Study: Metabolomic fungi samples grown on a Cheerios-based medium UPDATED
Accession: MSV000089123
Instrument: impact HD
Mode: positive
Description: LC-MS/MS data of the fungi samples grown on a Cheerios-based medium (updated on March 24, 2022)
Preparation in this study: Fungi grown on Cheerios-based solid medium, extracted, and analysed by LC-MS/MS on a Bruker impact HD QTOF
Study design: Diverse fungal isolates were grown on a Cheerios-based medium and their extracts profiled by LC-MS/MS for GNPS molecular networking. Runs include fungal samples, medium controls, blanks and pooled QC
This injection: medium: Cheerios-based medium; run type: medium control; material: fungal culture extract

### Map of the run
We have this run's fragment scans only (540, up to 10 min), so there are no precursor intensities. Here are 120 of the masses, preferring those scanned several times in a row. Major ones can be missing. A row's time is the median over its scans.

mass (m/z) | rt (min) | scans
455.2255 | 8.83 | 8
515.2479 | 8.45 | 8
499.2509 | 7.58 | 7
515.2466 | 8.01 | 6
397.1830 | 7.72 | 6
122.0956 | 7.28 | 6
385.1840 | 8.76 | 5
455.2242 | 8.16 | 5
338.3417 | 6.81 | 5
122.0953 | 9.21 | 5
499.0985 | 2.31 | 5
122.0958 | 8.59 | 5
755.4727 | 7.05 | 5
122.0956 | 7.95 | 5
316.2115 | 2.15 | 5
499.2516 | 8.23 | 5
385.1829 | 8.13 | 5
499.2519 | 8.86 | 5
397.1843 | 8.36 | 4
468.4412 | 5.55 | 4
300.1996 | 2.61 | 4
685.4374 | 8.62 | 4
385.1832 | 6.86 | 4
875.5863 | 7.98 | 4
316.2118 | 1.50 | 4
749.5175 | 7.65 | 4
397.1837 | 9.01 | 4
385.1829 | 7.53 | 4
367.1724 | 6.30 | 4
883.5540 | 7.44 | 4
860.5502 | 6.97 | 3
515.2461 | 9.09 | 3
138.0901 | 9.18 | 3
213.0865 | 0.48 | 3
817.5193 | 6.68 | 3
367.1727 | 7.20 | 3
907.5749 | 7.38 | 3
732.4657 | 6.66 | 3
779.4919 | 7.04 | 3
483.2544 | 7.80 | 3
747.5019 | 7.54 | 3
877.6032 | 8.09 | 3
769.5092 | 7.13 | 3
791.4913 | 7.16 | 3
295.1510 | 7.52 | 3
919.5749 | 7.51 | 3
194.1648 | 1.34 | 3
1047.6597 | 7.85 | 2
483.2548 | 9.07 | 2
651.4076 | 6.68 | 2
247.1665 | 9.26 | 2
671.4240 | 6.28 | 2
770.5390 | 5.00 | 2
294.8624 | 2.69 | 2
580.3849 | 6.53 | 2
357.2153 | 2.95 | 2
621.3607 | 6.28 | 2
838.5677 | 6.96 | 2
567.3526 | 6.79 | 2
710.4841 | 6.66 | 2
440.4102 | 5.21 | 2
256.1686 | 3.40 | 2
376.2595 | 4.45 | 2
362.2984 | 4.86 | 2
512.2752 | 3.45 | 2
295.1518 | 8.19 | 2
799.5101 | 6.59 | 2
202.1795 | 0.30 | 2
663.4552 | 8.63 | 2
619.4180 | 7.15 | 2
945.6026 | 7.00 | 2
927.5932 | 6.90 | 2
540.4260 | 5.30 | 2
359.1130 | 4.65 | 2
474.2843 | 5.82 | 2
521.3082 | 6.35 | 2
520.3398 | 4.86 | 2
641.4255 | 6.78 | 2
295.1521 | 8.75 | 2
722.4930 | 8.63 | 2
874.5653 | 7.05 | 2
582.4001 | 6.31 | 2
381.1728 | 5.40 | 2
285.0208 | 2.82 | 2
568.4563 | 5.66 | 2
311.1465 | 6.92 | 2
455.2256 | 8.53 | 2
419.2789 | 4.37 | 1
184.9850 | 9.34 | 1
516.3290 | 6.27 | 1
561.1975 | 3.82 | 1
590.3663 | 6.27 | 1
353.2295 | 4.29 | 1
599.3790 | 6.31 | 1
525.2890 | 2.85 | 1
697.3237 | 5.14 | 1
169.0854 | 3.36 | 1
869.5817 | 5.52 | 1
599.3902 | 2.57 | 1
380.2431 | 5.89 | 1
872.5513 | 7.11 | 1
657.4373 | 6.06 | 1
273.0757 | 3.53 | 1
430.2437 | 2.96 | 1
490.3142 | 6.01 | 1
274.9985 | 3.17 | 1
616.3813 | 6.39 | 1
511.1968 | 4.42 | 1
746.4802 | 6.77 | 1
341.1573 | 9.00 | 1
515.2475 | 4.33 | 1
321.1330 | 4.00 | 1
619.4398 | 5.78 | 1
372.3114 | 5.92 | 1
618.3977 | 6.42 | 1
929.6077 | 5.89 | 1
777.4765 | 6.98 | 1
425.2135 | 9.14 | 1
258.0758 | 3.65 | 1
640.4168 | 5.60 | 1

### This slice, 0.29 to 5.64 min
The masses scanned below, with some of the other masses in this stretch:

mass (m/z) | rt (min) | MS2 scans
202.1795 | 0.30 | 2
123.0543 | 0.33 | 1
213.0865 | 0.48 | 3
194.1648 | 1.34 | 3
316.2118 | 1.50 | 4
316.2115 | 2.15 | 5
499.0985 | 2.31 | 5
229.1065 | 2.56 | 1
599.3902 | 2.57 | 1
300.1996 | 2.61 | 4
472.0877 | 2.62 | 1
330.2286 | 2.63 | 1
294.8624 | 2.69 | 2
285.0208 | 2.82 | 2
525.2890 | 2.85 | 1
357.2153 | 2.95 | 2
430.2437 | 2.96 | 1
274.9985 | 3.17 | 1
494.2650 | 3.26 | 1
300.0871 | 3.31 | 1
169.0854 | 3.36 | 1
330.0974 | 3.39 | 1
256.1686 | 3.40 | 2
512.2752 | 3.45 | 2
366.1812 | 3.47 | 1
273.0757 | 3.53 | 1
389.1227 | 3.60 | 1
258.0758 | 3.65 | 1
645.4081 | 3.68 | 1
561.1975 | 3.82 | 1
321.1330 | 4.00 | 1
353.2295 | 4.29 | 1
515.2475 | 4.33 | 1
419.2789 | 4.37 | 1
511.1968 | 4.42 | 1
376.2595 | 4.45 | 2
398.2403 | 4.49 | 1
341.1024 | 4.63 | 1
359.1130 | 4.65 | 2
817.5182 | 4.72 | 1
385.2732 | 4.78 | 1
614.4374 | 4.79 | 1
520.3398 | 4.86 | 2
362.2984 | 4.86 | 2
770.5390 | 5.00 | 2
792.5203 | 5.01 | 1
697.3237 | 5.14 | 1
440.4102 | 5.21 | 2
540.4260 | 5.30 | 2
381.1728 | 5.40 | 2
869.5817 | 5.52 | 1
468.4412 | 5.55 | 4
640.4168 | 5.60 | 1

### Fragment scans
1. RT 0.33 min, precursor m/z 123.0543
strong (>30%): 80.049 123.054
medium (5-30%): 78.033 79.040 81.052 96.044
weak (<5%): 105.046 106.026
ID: Best structure, with high confidence: Nicotinamide, NC(=O)c1cccnc1 (C6H6N2O, [M+H]+). (p = 0.95). Class: Pyridines and derivatives.
Fragment ions:
  78.033 C5H4N+ (CH3NO lost)
  80.049 C5H6N+ (HNCO lost)
  96.044 C5H6NO+ (HCN lost)
Possible structures for C6H6N2O [M+H]+ (probability):
  0.95 Nicotinamide, NC(=O)c1cccnc1
  0.05 not listed

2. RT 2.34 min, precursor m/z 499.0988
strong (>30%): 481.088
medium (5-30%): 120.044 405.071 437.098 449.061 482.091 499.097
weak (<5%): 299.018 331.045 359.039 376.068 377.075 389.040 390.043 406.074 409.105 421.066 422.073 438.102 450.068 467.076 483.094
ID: Ranked ion formulas (unconfirmed): C23H19N2O11+, score 0.37.

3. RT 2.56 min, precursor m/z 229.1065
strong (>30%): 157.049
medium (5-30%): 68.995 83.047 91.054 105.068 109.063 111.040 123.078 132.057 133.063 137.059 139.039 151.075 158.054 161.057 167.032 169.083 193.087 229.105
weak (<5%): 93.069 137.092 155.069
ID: C11H17O5+; most likely C11H16O5 as [M+H]+. No structure assigned. (p = 0.97).
Fragment ions:
  68.995 C3HO2+
  91.054 C7H7+
  109.063 C7H9O+
  137.059 C8H9O2+ (C3H8O3 lost)
  139.039 C7H7O3+ (C4H10O2 lost)
  151.075 C9H11O2+ (C2H6O3 lost)
  155.069 C8H11O3+ (C3H6O2 lost)
  157.049 C7H9O4+ (C4H8O lost)
  167.032 C8H7O4+
  229.105 precursor
Possible structures for C11H16O5 [M+H]+ (probability):
  0.15 CCC(C)(O)c1oc(=O)cc(OC)c1CO (in silico)
  0.85 not listed

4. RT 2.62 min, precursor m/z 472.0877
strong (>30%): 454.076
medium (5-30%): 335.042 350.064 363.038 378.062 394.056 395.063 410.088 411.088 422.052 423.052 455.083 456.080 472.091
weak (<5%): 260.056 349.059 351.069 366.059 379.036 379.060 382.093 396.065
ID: Reads as iron adduct ion (FeC18H26NO10+). (p = 0.68)

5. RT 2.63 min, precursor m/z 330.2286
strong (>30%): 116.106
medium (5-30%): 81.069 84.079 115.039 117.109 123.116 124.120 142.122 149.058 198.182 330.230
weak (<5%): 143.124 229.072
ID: C17H32NO5+; most likely C17H31NO5 as [M+H]+. No structure assigned. (p = 0.94). Class: Fatty Acyls.
Fragment ions:
  81.069 C6H9+
  84.079 C5H10N+
  115.039 C5H7O3+
  116.106 C6H14NO+
  123.116 C9H15+
  142.122 C8H16NO+
  149.058 C9H9O2+
Possible structures for C17H31NO5 [M+H]+ (probability):
  0.09 COCCN1C(C)(C)CC(OC(=O)CCCC(=O)O)CC1(C)C (in silico)
  0.06 COCCN1C(C)(C)CC(OC(=O)CCC(=O)OC)CC1(C)C (in silico)
  0.85 not listed

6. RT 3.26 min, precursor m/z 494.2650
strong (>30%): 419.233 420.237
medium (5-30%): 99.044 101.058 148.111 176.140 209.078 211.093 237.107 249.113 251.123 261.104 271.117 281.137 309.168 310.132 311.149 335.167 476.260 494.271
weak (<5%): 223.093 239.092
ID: Tentatively Paraherquamide, CN1C(=O)C23CC4C1(CN2CCC3(C)O)CC1(C(O)=Nc2c1ccc1c2OC=CC(C)(C)O1)C4(C)C (C28H35N3O5, [M+H]+). (p = 0.56).
Fragment ions:
  99.044 C5H7O2+
  148.111 C10H14N+
  281.137 C15H21O5+
  309.168 C17H25O5+
  419.233 C26H31N2O3+ (C2H5NO2 lost)
Possible structures for C28H35N3O5 [M+H]+ (probability):
  0.56 Paraherquamide, CN1C(=O)C23CC4C1(CN2CCC3(C)O)CC1(C(O)=Nc2c1ccc1c2OC=CC(C)(C)O1)C4(C)C
  0.07 CN1C(=O)C23CCCCN2C(O)C12CC1(C(=O)Nc4c1ccc1c4OC=CC(C)(C)O1)C(C)(C)C2C3
  0.05 Mangrovamide B, CC1CC23CC4C(CC5(C(=O)Nc6c5ccc5c6C(=O)CC(C)(C)O5)C4(C)C)(C[N+]2([O-])C1)N(C)C3=O
  0.04 Mangrovamide E, CC1CN2C(O)C34CC5(C(=O)Nc6c5ccc5c6C(=O)CC(C)(C)O5)C(C)(C)C3CC2(C1)C(=O)N4C
  0.28 not listed

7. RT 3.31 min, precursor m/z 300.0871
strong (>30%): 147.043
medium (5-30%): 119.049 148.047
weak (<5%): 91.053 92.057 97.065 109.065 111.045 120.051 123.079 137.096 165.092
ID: Ion formula C16H14NO5+; adduct and structure open. (p = 1.00). Class: Cinnamic acids and derivatives.
Fragment ions:
  91.053 C7H7+
  119.049 C8H7O+
  147.043 C9H7O2+

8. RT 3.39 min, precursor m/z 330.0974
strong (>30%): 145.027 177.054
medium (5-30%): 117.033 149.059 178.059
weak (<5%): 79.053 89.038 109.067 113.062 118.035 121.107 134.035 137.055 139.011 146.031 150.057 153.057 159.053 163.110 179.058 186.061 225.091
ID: Ion formula C17H16NO6+; adduct and structure open. (p = 1.00). Class: Cinnamic acids and derivatives.
Fragment ions:
  117.033 C8H5O+
  145.027 C9H5O2+
  149.059 C9H9O2+
  177.054 C10H9O3+

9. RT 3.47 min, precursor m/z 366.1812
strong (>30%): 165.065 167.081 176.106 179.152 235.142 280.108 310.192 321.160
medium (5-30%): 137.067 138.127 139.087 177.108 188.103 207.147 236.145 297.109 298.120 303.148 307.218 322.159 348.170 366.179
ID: [M+H]+ of C21H23N3O3; probably Brevianamide A, CC1(C)C2CC34CCCN3C(=O)C2(CC12Nc1ccccc1C2=O)N=C4O or a near isomer. (p = 0.72). Class: Indoles and derivatives.
Fragment ions:
  138.127 C9H16N+
  165.065 C8H9N2O2+
  167.081 C8H11N2O2+
  176.106 C11H14NO+
  179.152 C11H19N2+
  188.103 C7H14N3O3+
  207.147 C12H19N2O+
  235.142 C13H19N2O2+
  297.109 C16H15N3O3+•
  303.148 C20H19N2O+ (CH5NO2 lost)
  348.170 C21H22N3O2+ (H2O lost)
  366.179 precursor
Possible structures for C21H23N3O3 [M+H]+ (probability):
  0.46 Brevianamide A, CC1(C)C2CC34CCCN3C(=O)C2(CC12Nc1ccccc1C2=O)N=C4O
  0.12 Brevianamide C, CC(C)C1CC23CCCN2C(=O)C1(C=C1Nc2ccccc2C1=O)NC3=O
  0.08 Brevianamide Y, CC1(C)C2CC34CCCN3C(=O)C2(CC12C(=O)Nc1ccccc12)NC4=O
  0.07 Brevianamide D, CC(C)C1CC2(C=C3Nc4ccccc4C3=O)NC(=O)C13CCCN3C2=O
  0.27 not listed

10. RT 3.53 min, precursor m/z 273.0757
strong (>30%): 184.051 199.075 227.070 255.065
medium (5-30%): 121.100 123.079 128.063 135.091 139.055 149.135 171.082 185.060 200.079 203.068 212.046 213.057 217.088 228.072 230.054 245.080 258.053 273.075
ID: Ion formula C15H13O5+; adduct and structure open. (p = 1.00).
Fragment ions:
  184.051 C12H8O2+•
  199.075 C13H11O2+ (C2H2O3 lost)
  203.068 C12H11O3+ (C3H2O2 lost)
  212.046 C13H8O3+•
  227.070 C14H11O3+ (CH2O2 lost)
  230.054 C13H10O4+•
  245.080 C14H13O4+ (CO lost)
  255.065 C15H11O4+ (H2O lost)
  273.075 precursor
Possible structures for C15H12O5 [M+H]+ (probability):
  0.10 Toralactone, COc1cc(O)c2c(O)c3c(=O)oc(C)cc3cc2c1
  0.06 7-hydroxy-9-methoxy-4a-methylbenzo[c]chromene-2,6-dione, COc1cc(O)c2c(c1)C1=CC(=O)C=CC1(C)OC2=O
  0.03 alternariol monomethyl ether, COc1cc(O)c2c(=O)oc3cc(O)cc(C)c3c2c1
  0.81 not listed

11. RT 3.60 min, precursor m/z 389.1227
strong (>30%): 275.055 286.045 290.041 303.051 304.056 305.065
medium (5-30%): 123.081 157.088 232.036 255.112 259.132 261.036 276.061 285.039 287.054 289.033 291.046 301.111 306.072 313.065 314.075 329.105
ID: C20H21O8+; most likely C20H20O8 as [M+H]+. No structure assigned. (p = 0.97).
Fragment ions:
  123.081 C8H11O+
  232.036 C12H8O5+•
  259.132 C16H19O3+
  261.036 C13H9O6+
  275.055 C14H11O6+
  276.061 C14H12O6+•
  285.039 C15H9O6+
  286.045 C15H10O6+•
  287.054 C15H11O6+
  289.033 C14H9O7+
  290.041 C14H10O7+•
  304.056 C15H12O7+•
  305.065 C15H13O7+ (C5H8O lost)
  306.072 C15H14O7+•
Possible structures for C20H20O8 [M+H]+ (probability):
  0.14 COc1c(O)c2c3c(c(O)cc(C)c3c1O)C(=O)C(O)(C(C)(C)C(C)=O)C2=O
  0.14 Isomer of aurantionone, COc1c(O)c2c3c(c(C)cc(O)c3c1O)C(=O)C(O)(C(C)(C)C(C)=O)C2=O
  0.04 peniciherqueinone, COc1c(O)c2c3c(c1O)C(=O)C1(O)C(=C3C(C)=C(O)C2=O)OC(C)C1(C)C
  0.68 not listed

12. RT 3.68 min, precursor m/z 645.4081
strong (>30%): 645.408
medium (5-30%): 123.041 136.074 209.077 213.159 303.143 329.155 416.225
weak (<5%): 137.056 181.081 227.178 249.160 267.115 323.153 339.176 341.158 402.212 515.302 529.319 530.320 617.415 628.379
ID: Mass differences fit NH3 to 628.379.

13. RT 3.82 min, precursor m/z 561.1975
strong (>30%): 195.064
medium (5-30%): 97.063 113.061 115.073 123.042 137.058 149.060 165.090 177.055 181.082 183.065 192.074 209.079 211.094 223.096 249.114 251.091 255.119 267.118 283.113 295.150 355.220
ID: Ion formula probably C28H33O12+. (p = 0.53).
Fragment ions:
  97.063 C6H9O+
  137.058 C8H9O2+
  165.090 C10H13O2+
  183.065 C9H11O4+
  195.064 C10H11O4+
  211.094 C11H15O4+
  223.096 C12H15O4+
  251.091 C13H15O5+
  295.150 C16H23O5+
Possible structures for C28H32O12 [M+H]+ (probability):
  0.14 15G256iota, CC1Cc2cc(O)cc(O)c2C(=O)OC(C)CC(=O)OC(C)Cc2cc(O)cc(O)c2C(=O)OC(C)CC(=O)O1
  0.86 not listed

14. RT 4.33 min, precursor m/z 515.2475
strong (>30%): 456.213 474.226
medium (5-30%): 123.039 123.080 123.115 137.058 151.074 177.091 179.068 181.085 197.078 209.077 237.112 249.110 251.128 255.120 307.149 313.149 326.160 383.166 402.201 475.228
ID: Ion formula probably C21H35N6O9+. The call may need more than this one scan. (p = 0.70).
Fragment ions:
  123.080 C8H11O+
  137.058 C8H9O2+
  151.074 C9H11O2+
  249.110 C14H17O4+
  251.128 C15H15N4+
  326.160 C16H24NO6+
  474.226 C20H34N4O9+•

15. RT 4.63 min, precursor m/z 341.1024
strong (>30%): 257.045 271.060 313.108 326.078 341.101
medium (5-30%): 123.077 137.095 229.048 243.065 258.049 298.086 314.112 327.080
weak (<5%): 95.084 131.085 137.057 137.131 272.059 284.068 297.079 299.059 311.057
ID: Ion formula C19H17O6+; adduct and structure open. (p = 1.00).
Fragment ions:
  95.084 C7H11+
  229.048 C13H9O4+
  243.065 C14H11O4+ (C5H6O2 lost)
  257.045 C14H9O5+ (C5H8O lost)
  271.060 C15H11O5+ (C4H6O lost)
  326.078 C18H14O6+•
  341.101 precursor

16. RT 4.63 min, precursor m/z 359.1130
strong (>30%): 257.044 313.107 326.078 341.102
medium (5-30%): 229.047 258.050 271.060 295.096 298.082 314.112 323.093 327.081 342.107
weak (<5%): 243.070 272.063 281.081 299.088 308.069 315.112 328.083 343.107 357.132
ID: C19H19O7+; most likely C19H18O7 as [M+H]+. No structure assigned. (p = 0.99).
Fragment ions:
  229.047 C13H9O4+
  257.044 C14H9O5+
  271.060 C15H11O5+ (C4H8O2 lost)
  295.096 C18H15O4+ (CH2O2 + H2O lost)
  313.107 C18H17O5+ (CH2O2 lost)
  326.078 C18H14O6+•
  341.102 C19H17O6+ (H2O lost)

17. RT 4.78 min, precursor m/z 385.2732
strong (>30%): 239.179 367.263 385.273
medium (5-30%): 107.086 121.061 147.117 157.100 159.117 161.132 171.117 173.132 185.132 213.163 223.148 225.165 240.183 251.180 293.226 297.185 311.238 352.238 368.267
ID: Ion formula C25H37O3+; adduct and structure open. (p = 0.99). Class: Steroids and steroid derivatives.
Fragment ions:
  107.086 C8H11+
  157.100 C12H13+
  159.117 C12H15+
  161.132 C12H17+
  171.117 C13H15+
  173.132 C13H17+
  185.132 C14H17+
  213.163 C16H21+
  223.148 C17H19+
  239.179 C18H23+
  293.226 C22H29+ (C3H8O3 lost)
  297.185 C20H25O2+ (C5H12O lost)
  352.238 C24H32O2+•
  367.263 C25H35O2+ (H2O lost)
  385.273 precursor

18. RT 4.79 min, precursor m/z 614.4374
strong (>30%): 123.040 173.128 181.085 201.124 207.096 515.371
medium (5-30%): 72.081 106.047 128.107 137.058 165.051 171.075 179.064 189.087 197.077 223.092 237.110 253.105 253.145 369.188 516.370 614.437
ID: Small ions: 128.107 C7H14NO+, 72.081 C4H10N+.

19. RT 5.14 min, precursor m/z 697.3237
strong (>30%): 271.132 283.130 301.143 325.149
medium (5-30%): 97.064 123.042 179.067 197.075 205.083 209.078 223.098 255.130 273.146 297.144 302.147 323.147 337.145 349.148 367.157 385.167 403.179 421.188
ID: Tentatively Stromemycin, CCCC=CC=CCCc1cc(OC(=O)c2c(CCC=CC=CCCC)cc(O)c(C3OC(CO)C(O)C(O)C3O)c2O)cc(O)c1C(=O)O (C38H48O12, [M+H]+). (p = 0.55).
Fragment ions:
  97.064 C6H9O+
  205.083 C12H13O3+
  271.132 C17H19O3+
  273.146 C17H21O3+
  283.130 C18H19O3+
  301.143 C18H21O4+
  323.147 C17H23O6+
  325.149 C13H25O9+
  337.145 C14H25O9+
  349.148 C15H25O9+
  367.157 C15H27O10+
  385.167 C15H29O11+
  403.179 C15H31O12+
Possible structures for C38H48O12 [M+H]+ (probability):
  0.55 Stromemycin, CCCC=CC=CCCc1cc(OC(=O)c2c(CCC=CC=CCCC)cc(O)c(C3OC(CO)C(O)C(O)C3O)c2O)cc(O)c1C(=O)O
  0.04 CCCC=CC=CCCc1cc(C(=O)O)c(O)cc1OC(=O)c1c(CCC=CC=CCCC)cc(O)c(C2OC(CO)C(O)C(O)C2O)c1O
  0.41 not listed

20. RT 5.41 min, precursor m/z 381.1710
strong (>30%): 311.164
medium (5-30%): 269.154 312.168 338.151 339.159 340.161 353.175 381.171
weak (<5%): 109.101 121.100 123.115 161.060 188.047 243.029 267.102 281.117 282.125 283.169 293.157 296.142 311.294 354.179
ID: C23H25O5+; most likely C23H24O5 as [M+H]+. No structure assigned. (p = 0.92).
Fragment ions:
  123.115 C9H15+
  269.154 C18H21O2+
  283.169 C19H23O2+ (C4H2O3 lost)
  311.164 C20H23O3+ (C3H2O2 lost)
  339.159 C21H23O4+ (C2H2O lost)
  353.175 C22H25O4+ (CO lost)
  381.171 precursor
Possible structures for C23H24O5 [M+H]+ (probability):
  0.35 rotiorin, CCC(C)C=C(C)C=CC1=CC2=CC3=C(C(C)=O)C(=O)OC3(C)C(=O)C2=CO1
  0.20 CCC(C)C=C(C)C=CC1=CC2=CC(=O)C3(C)OC(=O)C(C(C)=O)=C3C2=CO1
  0.45 not listed

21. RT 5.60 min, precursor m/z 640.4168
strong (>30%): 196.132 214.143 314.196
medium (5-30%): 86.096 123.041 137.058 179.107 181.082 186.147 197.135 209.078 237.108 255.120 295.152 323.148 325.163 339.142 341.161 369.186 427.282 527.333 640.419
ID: Tentative: Enniatin B (C33H57N3O9, [M+H]+), CC(C)C1OC(=O)C(C(C)C)N(C)C(=O)C(C(C)C)OC(=O)C(C(C)C)N(C)C(=O)C(C(C)C)OC(=O)C(C(C)C)N(C)C1=O, or a close isomer. Class: Organic acids and derivatives > Peptidomimetics.
Fragment ions:
  86.096 C5H12N+
  186.147 C10H20NO2+
  196.132 C11H18NO2+
  214.143 C11H20NO3+
  640.419 precursor

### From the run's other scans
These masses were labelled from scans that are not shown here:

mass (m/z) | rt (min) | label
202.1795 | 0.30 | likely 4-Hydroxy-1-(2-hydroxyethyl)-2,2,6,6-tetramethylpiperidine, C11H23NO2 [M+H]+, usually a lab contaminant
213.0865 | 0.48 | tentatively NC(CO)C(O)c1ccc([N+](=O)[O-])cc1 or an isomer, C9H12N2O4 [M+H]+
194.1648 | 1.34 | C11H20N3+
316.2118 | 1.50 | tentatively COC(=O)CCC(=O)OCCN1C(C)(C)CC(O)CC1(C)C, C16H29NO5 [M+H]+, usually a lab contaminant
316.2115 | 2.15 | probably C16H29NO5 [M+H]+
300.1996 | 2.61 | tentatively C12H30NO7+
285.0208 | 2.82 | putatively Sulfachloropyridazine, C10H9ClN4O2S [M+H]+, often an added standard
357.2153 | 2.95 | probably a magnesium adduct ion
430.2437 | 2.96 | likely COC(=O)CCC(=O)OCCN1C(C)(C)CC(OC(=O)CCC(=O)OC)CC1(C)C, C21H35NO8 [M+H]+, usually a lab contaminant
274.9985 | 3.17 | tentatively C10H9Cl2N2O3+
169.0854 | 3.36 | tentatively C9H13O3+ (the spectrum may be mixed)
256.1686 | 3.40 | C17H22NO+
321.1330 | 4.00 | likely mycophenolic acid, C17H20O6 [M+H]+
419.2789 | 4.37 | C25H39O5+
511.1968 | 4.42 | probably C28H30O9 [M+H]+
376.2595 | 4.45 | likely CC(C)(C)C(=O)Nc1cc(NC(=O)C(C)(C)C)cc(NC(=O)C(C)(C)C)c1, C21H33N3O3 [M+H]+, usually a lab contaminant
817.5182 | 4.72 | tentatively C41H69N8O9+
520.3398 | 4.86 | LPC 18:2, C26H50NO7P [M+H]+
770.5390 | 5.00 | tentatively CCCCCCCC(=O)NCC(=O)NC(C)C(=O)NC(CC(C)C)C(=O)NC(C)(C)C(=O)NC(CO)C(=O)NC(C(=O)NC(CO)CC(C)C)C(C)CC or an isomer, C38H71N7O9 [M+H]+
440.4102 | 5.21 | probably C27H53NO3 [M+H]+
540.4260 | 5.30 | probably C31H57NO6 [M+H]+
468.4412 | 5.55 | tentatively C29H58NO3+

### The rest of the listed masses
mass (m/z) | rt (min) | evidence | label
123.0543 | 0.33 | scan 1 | Nicotinamide, C6H6N2O [M+H]+
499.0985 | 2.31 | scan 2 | not assigned
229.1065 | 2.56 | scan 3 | probably C11H16O5 [M+H]+
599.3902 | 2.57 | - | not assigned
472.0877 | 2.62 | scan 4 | probably an iron adduct ion
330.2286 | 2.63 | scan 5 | probably C17H31NO5 [M+H]+
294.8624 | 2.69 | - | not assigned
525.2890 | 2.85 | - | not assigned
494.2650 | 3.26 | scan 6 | tentatively Paraherquamide, C28H35N3O5 [M+H]+
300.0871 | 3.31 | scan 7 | C16H14NO5+
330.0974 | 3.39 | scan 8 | C17H16NO6+
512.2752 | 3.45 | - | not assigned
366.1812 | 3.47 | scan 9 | likely Brevianamide A or an isomer, C21H23N3O3 [M+H]+
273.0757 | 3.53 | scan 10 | C15H13O5+
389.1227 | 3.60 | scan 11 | probably C20H20O8 [M+H]+
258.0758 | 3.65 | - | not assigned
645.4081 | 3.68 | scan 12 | not assigned
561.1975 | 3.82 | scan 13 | tentatively C28H33O12+
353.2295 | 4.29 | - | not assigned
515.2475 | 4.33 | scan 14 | tentatively C21H35N6O9+
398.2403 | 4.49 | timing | probably [M+Na]+ of the molecule that gives 376.2595 (C21H33N3O3), usually a lab contaminant
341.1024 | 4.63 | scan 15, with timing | probably [M+H-H2O]+ of the molecule that gives 359.1130 (C19H18O7)
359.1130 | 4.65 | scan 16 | probably C19H18O7 [M+H]+
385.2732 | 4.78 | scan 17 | C25H37O3+
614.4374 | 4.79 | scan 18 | not assigned
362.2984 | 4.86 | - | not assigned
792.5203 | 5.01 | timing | probably [M+Na]+ of the molecule that gives 770.5390 (C38H71N7O9)
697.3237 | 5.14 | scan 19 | tentatively Stromemycin, C38H48O12 [M+H]+
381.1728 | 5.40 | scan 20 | probably C23H24O5 [M+H]+
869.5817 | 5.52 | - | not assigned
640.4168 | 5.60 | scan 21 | tentatively Enniatin B or an isomer, C33H57N3O9 [M+H]+

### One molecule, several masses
- At 4.45 min, 2 masses probably come from one molecule, likely CC(C)(C)C(=O)Nc1cc(NC(=O)C(C)(C)C)cc(NC(=O)C(C)(C)C)c1 (C21H33N3O3), usually a lab contaminant: 376.2595 [M+H]+ and 398.2403 [M+Na]+.
- At 4.65 min, 2 masses probably come from one molecule, C19H18O7: 359.1130 [M+H]+ and 341.1024 [M+H-H2O]+.
- At 5.00 min, 2 masses probably come from one molecule, tentatively CCCCCCCC(=O)NCC(=O)NC(C)C(=O)NC(CC(C)C)C(=O)NC(C)(C)C(=O)NC(CO)C(=O)NC(C(=O)NC(CO)CC(C)C)C(C)CC or an isomer (C38H71N7O9): 770.5390 [M+H]+ and 792.5203 [M+Na]+.